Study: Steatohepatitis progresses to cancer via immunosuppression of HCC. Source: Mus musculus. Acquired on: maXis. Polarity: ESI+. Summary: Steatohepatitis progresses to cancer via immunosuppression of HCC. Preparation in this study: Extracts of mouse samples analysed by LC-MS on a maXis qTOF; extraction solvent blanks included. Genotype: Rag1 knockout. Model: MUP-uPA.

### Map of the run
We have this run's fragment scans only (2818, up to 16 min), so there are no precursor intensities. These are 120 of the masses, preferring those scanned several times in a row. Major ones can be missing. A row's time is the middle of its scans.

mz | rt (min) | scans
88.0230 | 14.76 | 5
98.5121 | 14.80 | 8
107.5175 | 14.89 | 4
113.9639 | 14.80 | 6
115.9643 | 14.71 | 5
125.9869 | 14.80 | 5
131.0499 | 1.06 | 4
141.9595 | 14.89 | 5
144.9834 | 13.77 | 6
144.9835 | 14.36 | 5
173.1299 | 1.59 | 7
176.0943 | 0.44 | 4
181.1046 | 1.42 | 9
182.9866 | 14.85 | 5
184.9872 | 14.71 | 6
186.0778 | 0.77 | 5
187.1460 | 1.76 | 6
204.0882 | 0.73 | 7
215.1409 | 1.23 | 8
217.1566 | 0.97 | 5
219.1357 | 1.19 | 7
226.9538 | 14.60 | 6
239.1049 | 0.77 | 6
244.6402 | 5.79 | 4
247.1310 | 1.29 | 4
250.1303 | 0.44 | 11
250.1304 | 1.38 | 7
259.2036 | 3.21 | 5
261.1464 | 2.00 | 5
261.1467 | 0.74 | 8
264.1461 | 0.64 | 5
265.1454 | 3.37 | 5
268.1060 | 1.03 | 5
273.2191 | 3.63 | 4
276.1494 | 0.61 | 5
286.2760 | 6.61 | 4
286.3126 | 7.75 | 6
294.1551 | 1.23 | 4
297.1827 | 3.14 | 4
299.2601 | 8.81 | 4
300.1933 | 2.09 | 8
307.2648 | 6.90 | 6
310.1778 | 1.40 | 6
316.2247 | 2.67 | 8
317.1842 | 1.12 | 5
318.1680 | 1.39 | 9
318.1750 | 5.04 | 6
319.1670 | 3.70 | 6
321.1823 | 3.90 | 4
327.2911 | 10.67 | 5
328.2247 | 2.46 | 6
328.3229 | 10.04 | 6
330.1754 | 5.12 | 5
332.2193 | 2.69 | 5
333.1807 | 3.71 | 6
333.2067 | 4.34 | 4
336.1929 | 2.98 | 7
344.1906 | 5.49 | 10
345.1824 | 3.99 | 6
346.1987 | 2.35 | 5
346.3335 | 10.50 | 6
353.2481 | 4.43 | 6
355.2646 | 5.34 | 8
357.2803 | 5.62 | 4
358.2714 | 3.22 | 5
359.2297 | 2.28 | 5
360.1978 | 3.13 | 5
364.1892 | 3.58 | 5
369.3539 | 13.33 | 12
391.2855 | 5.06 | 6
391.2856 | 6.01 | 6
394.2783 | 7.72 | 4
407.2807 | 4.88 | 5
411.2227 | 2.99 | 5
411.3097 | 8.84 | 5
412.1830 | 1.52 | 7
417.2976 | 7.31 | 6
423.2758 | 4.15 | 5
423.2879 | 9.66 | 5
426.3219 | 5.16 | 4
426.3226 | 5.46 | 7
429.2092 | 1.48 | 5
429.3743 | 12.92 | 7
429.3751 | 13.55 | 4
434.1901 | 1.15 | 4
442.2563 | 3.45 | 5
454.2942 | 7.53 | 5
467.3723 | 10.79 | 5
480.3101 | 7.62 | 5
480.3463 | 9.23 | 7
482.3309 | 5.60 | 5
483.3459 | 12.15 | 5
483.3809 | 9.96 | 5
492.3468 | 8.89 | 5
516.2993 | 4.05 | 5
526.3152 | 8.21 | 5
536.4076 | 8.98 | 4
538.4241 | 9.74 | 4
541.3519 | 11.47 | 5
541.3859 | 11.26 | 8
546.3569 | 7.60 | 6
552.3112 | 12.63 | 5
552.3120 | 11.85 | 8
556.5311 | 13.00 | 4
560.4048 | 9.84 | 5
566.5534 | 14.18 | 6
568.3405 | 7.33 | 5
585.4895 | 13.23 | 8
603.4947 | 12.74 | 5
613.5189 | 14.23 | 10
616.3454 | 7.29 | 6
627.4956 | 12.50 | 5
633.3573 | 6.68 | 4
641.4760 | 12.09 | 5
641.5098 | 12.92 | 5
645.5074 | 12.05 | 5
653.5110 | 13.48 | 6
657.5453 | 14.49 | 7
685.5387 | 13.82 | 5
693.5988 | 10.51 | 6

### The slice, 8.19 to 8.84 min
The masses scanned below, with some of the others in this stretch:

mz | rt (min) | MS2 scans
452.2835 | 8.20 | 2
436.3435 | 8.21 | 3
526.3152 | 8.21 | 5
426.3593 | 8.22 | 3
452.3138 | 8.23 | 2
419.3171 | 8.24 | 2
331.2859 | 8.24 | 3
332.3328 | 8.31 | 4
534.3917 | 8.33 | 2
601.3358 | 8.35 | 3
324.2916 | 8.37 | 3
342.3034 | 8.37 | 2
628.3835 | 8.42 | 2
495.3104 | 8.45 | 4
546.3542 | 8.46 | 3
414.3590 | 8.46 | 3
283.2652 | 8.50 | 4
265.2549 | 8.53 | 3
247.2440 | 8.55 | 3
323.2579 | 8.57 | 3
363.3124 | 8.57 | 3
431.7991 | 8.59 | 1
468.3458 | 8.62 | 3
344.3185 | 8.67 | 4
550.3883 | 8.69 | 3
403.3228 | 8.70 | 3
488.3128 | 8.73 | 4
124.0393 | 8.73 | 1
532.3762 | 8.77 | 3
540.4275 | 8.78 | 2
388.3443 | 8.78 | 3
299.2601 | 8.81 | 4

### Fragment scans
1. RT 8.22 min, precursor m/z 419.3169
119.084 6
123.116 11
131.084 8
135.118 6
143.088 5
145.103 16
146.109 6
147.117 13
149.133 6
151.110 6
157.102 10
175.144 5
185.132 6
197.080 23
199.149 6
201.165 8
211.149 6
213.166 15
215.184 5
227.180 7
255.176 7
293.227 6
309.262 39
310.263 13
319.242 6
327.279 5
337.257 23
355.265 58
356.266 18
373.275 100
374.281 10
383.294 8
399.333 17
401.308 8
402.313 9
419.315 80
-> Level 3: related to the [M+H]+ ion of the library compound, CC(CCC(=O)OCCCCC(O)CO)C1CCC2C3CCC4CC(O)CCC4(C)C3CC(=O)C12C, with -C4H8O2 (-88.0524 Da). That gives C26H42O4 ([M+H]+). The formula is firmer than the structure.
Annotated peaks: 135.118 = C10H15+ | 145.103 = C11H13+ | 147.117 = C11H15+ | 149.133 = C11H17+ | 157.102 = C12H13+ | 185.132 = C14H17+ | 199.149 = C15H19+ | 201.165 = C15H21+ | 213.166 = C16H21+ | 227.180 = C17H23+ | 309.262 = C23H33+ | 319.242 = C24H31+ | 337.257 = C24H33O+ | 355.265 = C24H35O2+ | 373.275 = C24H37O3+ loss of C2H6O | 401.308 = C26H41O3+ loss of H2O | 419.315 = C26H43O4+ (precursor)

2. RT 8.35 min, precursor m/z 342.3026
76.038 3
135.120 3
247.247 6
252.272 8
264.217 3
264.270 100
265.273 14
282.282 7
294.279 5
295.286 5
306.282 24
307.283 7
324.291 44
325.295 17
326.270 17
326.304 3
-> C20H39NO3, [M+H]+: Cer 18:1;O2/2:0 or an isomer (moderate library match). Double-bond positions are not determined.
Annotated peaks: 252.272 = C17H34N+ loss of C3H6O3 | 264.270 = C18H34N+ loss of C2H6O3 | 282.282 = C18H36NO+ loss of C2H4O2 | 294.279 = C19H36NO+ loss of CH4O2 | 306.282 = C20H36NO+ loss of 2 H2O | 324.291 = C20H38NO2+ loss of H2O

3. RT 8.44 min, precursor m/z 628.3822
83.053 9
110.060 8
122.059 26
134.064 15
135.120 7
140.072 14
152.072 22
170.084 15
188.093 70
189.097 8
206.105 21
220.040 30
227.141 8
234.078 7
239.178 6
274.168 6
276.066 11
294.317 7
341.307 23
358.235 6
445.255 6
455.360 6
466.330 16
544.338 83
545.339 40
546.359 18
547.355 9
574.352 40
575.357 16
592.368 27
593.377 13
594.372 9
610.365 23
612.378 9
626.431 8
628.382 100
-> Precursor loses 3 H2O to 574.352, C6H10O5 to 466.330. No confident formula. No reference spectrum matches.

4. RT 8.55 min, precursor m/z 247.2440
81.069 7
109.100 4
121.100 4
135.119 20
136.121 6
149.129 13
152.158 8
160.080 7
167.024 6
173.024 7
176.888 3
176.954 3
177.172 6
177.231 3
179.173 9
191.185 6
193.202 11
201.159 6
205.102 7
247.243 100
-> Ion formula C18H31+; adduct and structure open. A better scan would help confirm this.

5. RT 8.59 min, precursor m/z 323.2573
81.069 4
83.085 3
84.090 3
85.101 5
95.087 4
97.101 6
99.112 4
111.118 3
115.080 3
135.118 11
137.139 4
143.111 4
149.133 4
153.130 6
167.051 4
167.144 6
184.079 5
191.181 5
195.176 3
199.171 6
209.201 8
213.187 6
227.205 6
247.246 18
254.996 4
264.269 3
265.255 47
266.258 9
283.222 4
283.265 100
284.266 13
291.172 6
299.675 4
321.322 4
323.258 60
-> Best ion formula, uncertain: C18H36NaO3+.
Annotated peaks: 85.101 = C6H13+ | 95.087 = C7H11+ | 97.101 = C7H13+ | 135.118 = C10H15+ | 149.133 = C11H17+ | 153.130 = C10H17O+ | 167.144 = C11H19O+ | 199.171 = C12H23O2+ | 213.187 = C13H25O2+ | 247.246 = C18H31+ | 265.255 = C18H33O+ | 283.265 = C18H35O2+ loss of HNaO | 323.258 = C18H36NaO3+ (precursor)

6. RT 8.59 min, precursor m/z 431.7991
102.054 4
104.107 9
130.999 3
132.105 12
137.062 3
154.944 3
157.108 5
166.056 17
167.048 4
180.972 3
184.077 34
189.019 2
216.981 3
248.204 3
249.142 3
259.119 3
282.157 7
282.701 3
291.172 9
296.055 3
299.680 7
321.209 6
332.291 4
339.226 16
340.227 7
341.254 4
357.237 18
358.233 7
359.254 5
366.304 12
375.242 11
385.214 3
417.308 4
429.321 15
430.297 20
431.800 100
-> Small ions: 104.107 C5H14NO+, 102.054 C4H8NO2+. Possible markers: 104.107 (choline). No confident formula. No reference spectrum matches.

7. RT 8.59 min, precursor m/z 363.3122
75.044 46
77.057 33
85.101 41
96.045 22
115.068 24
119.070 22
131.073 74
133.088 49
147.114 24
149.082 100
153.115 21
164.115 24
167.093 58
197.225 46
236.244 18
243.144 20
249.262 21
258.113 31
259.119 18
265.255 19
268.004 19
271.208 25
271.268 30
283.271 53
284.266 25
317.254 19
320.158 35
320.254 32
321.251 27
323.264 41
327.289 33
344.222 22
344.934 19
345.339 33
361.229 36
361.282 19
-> Best ion formula, uncertain: C20H43O5+. A better scan would help confirm this.

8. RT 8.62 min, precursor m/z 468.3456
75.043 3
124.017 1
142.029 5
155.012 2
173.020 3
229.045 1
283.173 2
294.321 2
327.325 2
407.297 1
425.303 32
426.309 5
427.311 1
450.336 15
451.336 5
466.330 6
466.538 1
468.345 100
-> A weak lead: LPE O-18:0, C23H50NO6P, [M+H]+.
Annotated peaks: 75.043 = C3H7O2+ | 155.012 = C3H8O5P+ | 173.020 = C3H10O6P+ | 327.325 = C21H43O2+ | 407.297 = C21H44O5P+ loss of C2H7NO | 425.303 = C21H46O6P+ loss of C2H5N | 450.336 = C23H49NO5P+ loss of H2O | 468.345 = C23H51NO6P+ (precursor)

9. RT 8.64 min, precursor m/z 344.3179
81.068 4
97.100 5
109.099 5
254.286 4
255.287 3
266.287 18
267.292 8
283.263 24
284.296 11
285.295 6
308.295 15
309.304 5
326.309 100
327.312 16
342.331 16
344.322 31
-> Likely the lipid Cer 20:0;O2 (C20H41NO3, [M+H]+).
Annotated peaks: 266.287 = C18H36N+ loss of C2H6O3 | 283.263 = C18H35O2+ loss of C2H7NO | 284.296 = C18H38NO+ loss of C2H4O2 | 308.295 = C20H38NO+ loss of 2 H2O | 326.309 = C20H40NO2+ loss of H2O

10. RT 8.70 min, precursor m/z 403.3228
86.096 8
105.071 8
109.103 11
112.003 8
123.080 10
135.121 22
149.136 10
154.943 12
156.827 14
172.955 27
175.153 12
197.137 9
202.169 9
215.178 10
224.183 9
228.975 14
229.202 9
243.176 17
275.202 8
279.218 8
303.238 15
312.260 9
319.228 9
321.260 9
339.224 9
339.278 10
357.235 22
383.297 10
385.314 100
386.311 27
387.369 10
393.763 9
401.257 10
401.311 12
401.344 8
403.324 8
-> Ion formula C26H43O3+; adduct and structure open. Some main peaks are unassigned, so the spectrum may be mixed.

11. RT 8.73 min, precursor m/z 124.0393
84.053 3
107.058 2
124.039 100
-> Best ion formula, uncertain: C6H6NO2+. A better scan would help confirm this.

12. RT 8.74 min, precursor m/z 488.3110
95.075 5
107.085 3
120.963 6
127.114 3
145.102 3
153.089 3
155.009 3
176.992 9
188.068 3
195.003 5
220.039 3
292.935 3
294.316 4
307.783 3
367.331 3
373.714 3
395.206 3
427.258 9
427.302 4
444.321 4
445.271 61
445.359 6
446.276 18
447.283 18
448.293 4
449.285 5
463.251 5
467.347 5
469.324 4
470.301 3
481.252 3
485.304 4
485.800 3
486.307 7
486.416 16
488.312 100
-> Likely the lipid LPE O-18:1 (C23H48NO6P, [M+Na]+).
Annotated peaks: 145.102 = C11H13+ | 153.089 = C7H14NaO2+ | 176.992 = C3H7NaO5P+ | 195.003 = C3H9NaO6P+ | 294.316 = C20H40N+ | 427.258 = C21H41NaO5P+ loss of C2H7NO | 444.321 = C22H48NNaO4P+ loss of CO2 | 445.271 = C21H43NaO6P+ loss of C2H5N | 447.283 = C21H45NaO6P+ loss of C2H3N | 470.301 = C23H46NNaO5P+ loss of H2O | 488.312 = C23H48NNaO6P+ (precursor)

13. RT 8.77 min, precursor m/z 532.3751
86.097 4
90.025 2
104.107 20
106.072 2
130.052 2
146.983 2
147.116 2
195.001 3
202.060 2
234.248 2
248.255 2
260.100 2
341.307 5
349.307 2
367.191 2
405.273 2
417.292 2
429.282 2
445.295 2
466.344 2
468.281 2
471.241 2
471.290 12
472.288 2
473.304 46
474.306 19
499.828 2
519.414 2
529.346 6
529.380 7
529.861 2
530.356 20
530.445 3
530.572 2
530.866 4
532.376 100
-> A weak lead: LPC O-18:0, C26H56NO6P, [M+Na]+.
Annotated peaks: 86.097 = C5H12N+ | 104.107 = C5H14NO+ | 130.052 = C5H8NO3+ | 341.307 = C21H41O3+ | 473.304 = C23H47NaO6P+ loss of C3H9N | 532.376 = C26H56NNaO6P+ (precursor)

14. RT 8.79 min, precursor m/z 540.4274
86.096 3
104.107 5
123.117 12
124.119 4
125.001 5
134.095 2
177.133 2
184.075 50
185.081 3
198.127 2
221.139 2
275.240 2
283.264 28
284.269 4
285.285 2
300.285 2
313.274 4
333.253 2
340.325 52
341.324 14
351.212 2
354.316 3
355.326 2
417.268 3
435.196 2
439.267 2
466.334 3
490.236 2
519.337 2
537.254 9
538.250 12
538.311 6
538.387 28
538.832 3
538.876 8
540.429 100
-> Small ions: 104.107 C5H14NO+, 86.096 C5H12N+. Candidate ion formulas, none certain: C31H58NO6+, score 0.34. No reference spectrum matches.

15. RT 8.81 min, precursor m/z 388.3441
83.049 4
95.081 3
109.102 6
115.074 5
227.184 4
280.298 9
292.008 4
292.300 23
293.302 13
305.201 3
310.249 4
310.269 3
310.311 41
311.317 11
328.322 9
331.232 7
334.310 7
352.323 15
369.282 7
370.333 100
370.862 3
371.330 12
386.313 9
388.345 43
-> Likely the lipid Cer 22:0;O3 (C22H45NO4, [M+H]+).
Annotated peaks: 109.102 = C8H13+ | 115.074 = C6H11O2+ | 292.300 = C20H38N+ | 310.311 = C20H40NO+ loss of C2H6O3 | 328.322 = C20H42NO2+ loss of C2H4O2 | 334.310 = C22H40NO+ loss of 3 H2O | 352.323 = C22H42NO2+ loss of 2 H2O | 370.333 = C22H44NO3+ loss of H2O | 388.345 = C22H46NO4+ (precursor)

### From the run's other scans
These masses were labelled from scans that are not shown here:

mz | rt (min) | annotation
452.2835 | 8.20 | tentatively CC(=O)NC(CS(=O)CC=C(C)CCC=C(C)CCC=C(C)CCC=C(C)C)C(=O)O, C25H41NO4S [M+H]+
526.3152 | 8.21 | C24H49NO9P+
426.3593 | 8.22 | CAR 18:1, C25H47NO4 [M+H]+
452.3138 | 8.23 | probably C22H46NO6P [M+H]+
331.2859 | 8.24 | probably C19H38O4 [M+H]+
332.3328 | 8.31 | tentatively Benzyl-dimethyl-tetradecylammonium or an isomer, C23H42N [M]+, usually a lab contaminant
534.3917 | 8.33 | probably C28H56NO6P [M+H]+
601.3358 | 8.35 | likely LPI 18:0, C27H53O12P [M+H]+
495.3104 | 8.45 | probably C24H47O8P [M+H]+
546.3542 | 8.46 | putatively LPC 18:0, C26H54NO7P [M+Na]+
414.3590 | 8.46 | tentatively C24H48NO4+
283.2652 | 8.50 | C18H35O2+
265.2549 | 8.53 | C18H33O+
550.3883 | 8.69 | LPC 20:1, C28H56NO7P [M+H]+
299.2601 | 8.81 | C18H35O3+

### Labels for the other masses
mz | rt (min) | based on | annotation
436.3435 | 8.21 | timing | probably [M+NH4]+ of the molecule that gives 419.3171 (C26H42O4)
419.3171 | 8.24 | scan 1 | probably C26H42O4 [M+H]+
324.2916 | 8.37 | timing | probably [M+H-H2O]+ of the molecule that gives 342.3034 (tentatively Cer 18:1;O2/2:0 or an isomer)
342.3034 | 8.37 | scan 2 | tentatively Cer 18:1;O2/2:0 or an isomer, C20H39NO3 [M+H]+
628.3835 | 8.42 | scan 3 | unknown
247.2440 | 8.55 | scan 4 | probably C18H31+
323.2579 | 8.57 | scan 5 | tentatively C18H36NaO3+
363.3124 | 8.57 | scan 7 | tentatively C20H43O5+
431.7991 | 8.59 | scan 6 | unknown
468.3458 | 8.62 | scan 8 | tentatively LPE O-18:0, C23H50NO6P [M+H]+
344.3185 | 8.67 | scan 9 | likely Cer 20:0;O2, C20H41NO3 [M+H]+
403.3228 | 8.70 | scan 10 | probably C26H43O3+ (the spectrum may be mixed)
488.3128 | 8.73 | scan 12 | likely LPE O-18:1, C23H48NO6P [M+Na]+
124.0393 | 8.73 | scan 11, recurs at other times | tentatively C6H6NO2+ (perhaps background, or a peak's tail)
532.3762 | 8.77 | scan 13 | tentatively LPC O-18:0, C26H56NO6P [M+Na]+
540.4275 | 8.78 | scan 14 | unknown
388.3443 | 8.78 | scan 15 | likely Cer 22:0;O3, C22H45NO4 [M+H]+

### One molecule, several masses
- At 8.24 min, 2 masses probably come from one molecule, C26H42O4: 419.3171 [M+H]+ and 436.3435 [M+NH4]+.
- At 8.37 min, 2 masses probably come from one molecule, tentatively Cer 18:1;O2/2:0 or an isomer (C20H39NO3): 342.3034 [M+H]+ and 324.2916 [M+H-H2O]+.